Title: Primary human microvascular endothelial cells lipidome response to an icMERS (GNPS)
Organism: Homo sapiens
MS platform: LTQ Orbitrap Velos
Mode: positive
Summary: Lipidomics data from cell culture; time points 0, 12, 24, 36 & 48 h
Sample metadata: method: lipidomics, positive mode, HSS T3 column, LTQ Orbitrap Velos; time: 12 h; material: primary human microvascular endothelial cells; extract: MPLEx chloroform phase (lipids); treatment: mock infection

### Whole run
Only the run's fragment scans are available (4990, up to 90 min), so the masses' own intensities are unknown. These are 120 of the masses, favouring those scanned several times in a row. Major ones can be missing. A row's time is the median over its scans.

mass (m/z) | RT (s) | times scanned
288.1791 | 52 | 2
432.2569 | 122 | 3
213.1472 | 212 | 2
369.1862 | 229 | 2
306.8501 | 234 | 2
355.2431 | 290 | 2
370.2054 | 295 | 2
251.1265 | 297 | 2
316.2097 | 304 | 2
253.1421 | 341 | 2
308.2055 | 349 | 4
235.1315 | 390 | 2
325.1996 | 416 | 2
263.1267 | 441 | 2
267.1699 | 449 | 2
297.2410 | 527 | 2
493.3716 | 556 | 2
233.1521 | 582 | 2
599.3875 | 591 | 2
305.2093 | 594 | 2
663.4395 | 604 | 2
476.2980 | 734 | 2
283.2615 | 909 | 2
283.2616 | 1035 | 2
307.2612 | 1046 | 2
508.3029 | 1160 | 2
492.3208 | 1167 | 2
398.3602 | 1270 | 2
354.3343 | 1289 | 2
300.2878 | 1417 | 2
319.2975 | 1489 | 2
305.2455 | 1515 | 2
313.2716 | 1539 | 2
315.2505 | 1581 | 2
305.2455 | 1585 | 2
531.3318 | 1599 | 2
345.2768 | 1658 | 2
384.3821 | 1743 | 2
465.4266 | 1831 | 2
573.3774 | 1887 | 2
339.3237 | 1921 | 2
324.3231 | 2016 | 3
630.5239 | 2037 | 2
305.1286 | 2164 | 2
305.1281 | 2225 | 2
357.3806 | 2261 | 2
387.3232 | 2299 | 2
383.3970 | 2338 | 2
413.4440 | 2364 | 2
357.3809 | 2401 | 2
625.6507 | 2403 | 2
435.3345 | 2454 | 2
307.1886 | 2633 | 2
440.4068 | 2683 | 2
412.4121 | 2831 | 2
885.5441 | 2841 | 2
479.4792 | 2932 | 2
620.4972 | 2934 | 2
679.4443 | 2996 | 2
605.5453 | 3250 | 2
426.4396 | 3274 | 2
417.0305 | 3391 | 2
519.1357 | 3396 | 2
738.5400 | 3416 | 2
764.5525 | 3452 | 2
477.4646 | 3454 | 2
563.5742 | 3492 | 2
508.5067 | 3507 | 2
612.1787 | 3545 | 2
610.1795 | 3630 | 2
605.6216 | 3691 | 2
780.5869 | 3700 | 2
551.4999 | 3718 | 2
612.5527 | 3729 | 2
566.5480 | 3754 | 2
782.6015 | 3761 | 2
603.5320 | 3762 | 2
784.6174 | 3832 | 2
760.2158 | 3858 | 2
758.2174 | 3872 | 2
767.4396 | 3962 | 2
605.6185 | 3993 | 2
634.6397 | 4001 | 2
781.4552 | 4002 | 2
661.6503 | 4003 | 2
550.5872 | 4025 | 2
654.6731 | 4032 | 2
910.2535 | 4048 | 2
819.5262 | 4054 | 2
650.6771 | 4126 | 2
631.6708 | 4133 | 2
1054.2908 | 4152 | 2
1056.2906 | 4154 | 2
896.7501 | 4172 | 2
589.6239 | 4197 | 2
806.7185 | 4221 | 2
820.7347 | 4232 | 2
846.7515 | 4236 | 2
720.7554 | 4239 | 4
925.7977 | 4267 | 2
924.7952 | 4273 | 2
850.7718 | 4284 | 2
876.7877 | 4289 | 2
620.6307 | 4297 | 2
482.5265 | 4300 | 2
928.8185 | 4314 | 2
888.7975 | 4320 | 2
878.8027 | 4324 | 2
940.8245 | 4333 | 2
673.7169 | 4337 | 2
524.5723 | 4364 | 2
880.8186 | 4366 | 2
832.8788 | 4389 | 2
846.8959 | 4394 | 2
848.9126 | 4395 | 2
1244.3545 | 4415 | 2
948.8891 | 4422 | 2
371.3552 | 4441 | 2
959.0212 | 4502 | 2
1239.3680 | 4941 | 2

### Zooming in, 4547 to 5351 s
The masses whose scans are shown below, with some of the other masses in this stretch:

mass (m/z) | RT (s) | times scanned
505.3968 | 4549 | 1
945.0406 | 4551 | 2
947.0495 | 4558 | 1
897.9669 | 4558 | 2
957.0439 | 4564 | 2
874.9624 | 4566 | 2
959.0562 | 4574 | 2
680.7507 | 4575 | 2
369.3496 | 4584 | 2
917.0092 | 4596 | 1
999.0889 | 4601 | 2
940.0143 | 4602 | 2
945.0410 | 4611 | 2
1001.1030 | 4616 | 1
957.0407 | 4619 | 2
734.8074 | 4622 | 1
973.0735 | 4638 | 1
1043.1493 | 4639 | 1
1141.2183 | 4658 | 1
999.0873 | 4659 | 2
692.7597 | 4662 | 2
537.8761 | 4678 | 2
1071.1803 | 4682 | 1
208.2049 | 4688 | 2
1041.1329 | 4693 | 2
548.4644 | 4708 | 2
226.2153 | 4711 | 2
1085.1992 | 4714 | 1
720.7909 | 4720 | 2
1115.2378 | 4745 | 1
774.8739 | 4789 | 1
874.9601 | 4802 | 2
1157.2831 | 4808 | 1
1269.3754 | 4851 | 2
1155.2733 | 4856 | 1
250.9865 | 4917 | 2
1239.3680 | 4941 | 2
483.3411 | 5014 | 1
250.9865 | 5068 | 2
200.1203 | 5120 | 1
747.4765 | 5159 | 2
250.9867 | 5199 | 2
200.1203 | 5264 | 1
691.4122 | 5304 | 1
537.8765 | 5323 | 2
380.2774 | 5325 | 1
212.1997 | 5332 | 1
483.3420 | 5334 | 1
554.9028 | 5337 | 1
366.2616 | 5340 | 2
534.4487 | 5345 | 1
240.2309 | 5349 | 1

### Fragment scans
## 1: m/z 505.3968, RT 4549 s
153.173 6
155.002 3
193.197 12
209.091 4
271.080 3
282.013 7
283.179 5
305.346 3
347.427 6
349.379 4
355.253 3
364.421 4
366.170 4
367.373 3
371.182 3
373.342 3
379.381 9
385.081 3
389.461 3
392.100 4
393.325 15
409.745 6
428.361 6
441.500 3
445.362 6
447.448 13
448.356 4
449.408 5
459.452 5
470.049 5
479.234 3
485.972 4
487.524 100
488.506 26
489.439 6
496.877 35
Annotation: Tentative composition C30H53N2O4+. This scan alone may not settle the call. Some main peaks are unassigned, so the spectrum may be mixed.

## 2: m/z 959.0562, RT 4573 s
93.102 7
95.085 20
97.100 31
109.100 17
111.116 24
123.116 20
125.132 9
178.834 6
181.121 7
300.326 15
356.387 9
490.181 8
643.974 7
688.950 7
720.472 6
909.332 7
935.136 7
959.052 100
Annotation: Low-mass fragments fit 125.132 C9H17+, 123.116 C9H15+, 111.116 C8H15+, 97.100 C7H13+, 95.085 C7H11+.

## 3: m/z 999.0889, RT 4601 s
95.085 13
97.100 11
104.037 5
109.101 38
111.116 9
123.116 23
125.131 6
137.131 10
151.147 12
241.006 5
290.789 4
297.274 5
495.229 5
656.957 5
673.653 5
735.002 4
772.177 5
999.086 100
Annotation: Low-mass fragments fit 151.147 C11H19+, 137.131 C10H17+, 125.131 C9H17+, 123.116 C9H15+, 111.116 C8H15+, 109.101 C8H13+, 97.100 C7H13+, 95.085 C7H11+.

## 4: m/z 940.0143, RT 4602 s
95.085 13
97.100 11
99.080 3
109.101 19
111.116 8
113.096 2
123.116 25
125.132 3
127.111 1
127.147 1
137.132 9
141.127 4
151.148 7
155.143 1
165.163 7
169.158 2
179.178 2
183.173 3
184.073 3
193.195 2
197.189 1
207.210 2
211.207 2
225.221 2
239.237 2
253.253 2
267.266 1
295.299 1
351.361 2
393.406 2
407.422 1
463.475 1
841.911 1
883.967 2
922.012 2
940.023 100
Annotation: Low-mass fragments fit 169.158 C11H21O+, 165.163 C12H21+, 155.143 C10H19O+, 151.148 C11H19+, 141.127 C9H17O+, 137.132 C10H17+, 127.111 C8H15O+, 125.132 C9H17+, 123.116 C9H15+, 113.096 C7H13O+, 111.116 C8H15+, 109.101 C8H13+, 99.080 C6H11O+, 97.100 C7H13+, 95.085 C7H11+.

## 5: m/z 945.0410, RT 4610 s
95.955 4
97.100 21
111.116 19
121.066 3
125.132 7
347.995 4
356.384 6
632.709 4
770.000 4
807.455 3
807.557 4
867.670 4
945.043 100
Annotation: Low-mass fragments fit 125.132 C9H17+, 111.116 C8H15+, 97.100 C7H13+.

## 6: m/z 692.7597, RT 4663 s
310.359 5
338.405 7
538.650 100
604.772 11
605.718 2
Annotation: Reads as inorganic or metal-containing ion. This scan alone may not settle the call.

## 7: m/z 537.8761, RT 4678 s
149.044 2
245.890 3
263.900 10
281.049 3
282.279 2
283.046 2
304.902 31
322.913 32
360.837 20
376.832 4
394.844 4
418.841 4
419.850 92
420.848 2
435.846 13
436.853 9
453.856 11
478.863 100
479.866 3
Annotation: Reads as inorganic or metal-containing ion.

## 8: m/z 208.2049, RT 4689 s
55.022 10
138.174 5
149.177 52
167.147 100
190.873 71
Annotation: Tentative composition C14H26N+. Some main peaks are unassigned, so the spectrum may be mixed.

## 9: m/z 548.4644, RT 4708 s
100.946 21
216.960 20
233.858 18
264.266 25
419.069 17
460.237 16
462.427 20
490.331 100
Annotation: Tentative composition C34H62NO4+.

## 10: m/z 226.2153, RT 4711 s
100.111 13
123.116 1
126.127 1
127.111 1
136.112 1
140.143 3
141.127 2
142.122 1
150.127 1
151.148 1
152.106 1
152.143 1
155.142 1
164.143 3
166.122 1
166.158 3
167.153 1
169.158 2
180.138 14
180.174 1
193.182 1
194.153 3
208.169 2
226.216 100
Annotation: Tentative composition C14H28NO+.
Peak formulas, by exact mass: m/z 100.111 C6H14N+ loss of C8H14O | m/z 123.116 C9H15+ loss of C5H13NO | m/z 127.111 C8H15O+ loss of C6H13N | m/z 140.143 C9H18N+ loss of C5H10O | m/z 141.127 C9H17O+ loss of C5H11N | m/z 142.122 C8H16NO+ loss of C6H12 | m/z 151.148 C11H19+ loss of C3H9NO | m/z 152.143 C10H18N+ loss of C4H10O | m/z 164.143 C11H18N+ | m/z 166.158 C11H20N+ loss of C3H8O | m/z 169.158 C11H21O+ loss of C3H7N | m/z 180.174 C12H22N+ loss of C2H6O | m/z 226.216 C14H28NO+ (precursor)

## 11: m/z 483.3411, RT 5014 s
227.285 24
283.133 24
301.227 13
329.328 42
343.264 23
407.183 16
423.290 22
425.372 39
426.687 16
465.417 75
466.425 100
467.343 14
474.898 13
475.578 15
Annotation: Tentative composition C29H48NaO4+. This ion alone may not settle the call.

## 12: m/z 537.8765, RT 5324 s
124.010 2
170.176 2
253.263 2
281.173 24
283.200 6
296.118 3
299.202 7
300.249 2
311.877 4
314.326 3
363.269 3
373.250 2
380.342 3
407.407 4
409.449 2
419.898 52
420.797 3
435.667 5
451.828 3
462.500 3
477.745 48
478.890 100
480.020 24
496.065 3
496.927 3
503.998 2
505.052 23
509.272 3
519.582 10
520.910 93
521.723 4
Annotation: Reads as inorganic or metal-containing ion. This scan alone may not settle the call.

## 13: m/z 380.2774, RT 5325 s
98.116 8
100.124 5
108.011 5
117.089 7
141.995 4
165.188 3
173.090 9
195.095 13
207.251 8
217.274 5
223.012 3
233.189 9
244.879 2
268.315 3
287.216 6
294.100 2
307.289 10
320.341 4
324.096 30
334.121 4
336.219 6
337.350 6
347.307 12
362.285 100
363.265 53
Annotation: Tentative composition C22H38NO4+. Some main peaks are unassigned, so the spectrum may be mixed.

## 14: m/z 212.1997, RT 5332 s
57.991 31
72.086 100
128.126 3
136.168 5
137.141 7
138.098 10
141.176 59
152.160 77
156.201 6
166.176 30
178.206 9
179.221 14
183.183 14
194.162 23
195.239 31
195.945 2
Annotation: Tentative composition C13H26NO+. Some main peaks are unassigned, so the spectrum may be mixed.

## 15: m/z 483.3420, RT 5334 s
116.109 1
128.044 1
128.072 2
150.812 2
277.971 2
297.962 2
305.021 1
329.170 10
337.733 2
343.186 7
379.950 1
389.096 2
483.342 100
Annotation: Tentative composition C29H48NaO4+. Likely class: Benzene and substituted derivatives.
Ranked candidates for C29H48O4 [M+Na]+: 5% 1-O-decyl 2-O-undecyl benzene-1,2-dicarboxylate, CCCCCCCCCCCOC(=O)c1ccccc1C(=O)OCCCCCCCCCC | 4% 1-O-decyl 2-O-(9-methyldecyl) benzene-1,2-dicarboxylate, CCCCCCCCCCOC(=O)c1ccccc1C(=O)OCCCCCCCCC(C)C | 3% CC(C)CCCCCCCCOC(=O)c1ccccc1C(=O)OCCCCCCCC(C)C | 3% 2-O-decan-2-yl 1-O-undecyl benzene-1,2-dicarboxylate, CCCCCCCCCCCOC(=O)c1ccccc1C(=O)OC(C)CCCCCCCC | 85% other
Peak formulas, by exact mass: m/z 329.170 C18H26NaO4+ loss of C11H22 | m/z 343.186 C19H28NaO4+ loss of C10H20 | m/z 483.342 C29H48NaO4+ (precursor)

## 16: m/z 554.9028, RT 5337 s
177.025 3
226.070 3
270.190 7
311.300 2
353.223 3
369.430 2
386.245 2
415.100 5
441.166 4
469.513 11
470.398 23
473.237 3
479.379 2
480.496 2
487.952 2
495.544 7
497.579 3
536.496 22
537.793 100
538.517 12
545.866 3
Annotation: Reads as inorganic or metal-containing ion. This scan alone may not settle the call.

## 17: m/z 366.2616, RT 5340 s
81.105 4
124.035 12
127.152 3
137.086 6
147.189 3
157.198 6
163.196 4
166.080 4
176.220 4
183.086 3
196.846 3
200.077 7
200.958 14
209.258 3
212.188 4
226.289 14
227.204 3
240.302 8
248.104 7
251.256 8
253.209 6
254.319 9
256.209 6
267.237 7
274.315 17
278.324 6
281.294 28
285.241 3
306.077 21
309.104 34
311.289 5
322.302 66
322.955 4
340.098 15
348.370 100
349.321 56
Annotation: Tentative composition C21H36NO4+. Some main peaks are unassigned, so the spectrum may be mixed.

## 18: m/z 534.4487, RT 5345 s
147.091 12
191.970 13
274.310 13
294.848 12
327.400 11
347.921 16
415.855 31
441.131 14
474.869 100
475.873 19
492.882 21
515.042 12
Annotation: Tentative composition C33H60NO4+. This scan alone may not settle the call.

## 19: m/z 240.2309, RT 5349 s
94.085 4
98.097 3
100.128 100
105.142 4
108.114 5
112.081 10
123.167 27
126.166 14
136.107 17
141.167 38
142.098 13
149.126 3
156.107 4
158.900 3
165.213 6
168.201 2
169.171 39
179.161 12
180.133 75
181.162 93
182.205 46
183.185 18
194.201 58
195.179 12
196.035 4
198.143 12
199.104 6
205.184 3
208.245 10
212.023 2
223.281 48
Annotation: Tentative composition C15H30NO+. This scan alone may not settle the call. Some main peaks are unassigned, so the spectrum may be mixed.

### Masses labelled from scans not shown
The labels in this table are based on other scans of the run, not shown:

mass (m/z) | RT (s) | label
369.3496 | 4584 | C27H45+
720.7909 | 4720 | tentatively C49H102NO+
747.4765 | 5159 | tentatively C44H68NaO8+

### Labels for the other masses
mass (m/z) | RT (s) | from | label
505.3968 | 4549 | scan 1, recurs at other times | tentatively C30H53N2O4+ (the spectrum may be mixed) (perhaps background, or a peak's tail)
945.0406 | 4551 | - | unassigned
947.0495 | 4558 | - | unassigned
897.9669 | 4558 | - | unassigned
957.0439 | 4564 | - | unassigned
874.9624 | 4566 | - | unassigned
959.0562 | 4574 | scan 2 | unassigned
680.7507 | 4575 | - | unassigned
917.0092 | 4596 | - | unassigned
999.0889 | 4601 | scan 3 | unassigned
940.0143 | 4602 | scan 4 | unassigned
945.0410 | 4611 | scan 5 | unassigned
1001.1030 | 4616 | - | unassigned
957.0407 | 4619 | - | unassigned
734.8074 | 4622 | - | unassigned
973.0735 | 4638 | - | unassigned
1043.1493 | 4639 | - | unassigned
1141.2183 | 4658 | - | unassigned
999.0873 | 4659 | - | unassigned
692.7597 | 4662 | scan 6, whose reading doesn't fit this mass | unassigned
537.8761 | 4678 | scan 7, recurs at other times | probably an inorganic or metal-containing ion (perhaps background, or a peak's tail)
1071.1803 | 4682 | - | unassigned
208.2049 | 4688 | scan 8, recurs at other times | tentatively C14H26N+ (the spectrum may be mixed) (perhaps background, or a peak's tail)
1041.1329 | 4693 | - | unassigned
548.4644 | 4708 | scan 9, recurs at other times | tentatively C34H62NO4+ (perhaps background, or a peak's tail)
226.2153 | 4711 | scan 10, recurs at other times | tentatively C14H28NO+ (perhaps background, or a peak's tail)
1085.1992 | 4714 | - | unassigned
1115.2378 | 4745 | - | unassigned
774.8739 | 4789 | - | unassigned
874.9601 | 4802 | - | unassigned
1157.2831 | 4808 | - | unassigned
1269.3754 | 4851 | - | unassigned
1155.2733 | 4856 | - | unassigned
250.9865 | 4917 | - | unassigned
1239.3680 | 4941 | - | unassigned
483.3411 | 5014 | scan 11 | tentatively C29H48NaO4+
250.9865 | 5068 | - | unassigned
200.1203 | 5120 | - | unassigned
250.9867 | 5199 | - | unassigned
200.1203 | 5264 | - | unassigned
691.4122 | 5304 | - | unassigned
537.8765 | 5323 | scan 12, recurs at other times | probably an inorganic or metal-containing ion (perhaps background, or a peak's tail)
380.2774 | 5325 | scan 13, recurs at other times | tentatively C22H38NO4+ (the spectrum may be mixed) (perhaps background, or a peak's tail)
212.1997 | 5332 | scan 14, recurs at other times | tentatively C13H26NO+ (the spectrum may be mixed) (perhaps background, or a peak's tail)
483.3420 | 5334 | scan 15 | tentatively C29H48NaO4+
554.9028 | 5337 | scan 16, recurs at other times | probably an inorganic or metal-containing ion (perhaps background, or a peak's tail)
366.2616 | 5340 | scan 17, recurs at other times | tentatively C21H36NO4+ (the spectrum may be mixed) (perhaps background, or a peak's tail)
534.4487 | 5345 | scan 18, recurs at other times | tentatively C33H60NO4+ (perhaps background, or a peak's tail)
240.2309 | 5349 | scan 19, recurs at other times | tentatively C15H30NO+ (the spectrum may be mixed) (perhaps background, or a peak's tail)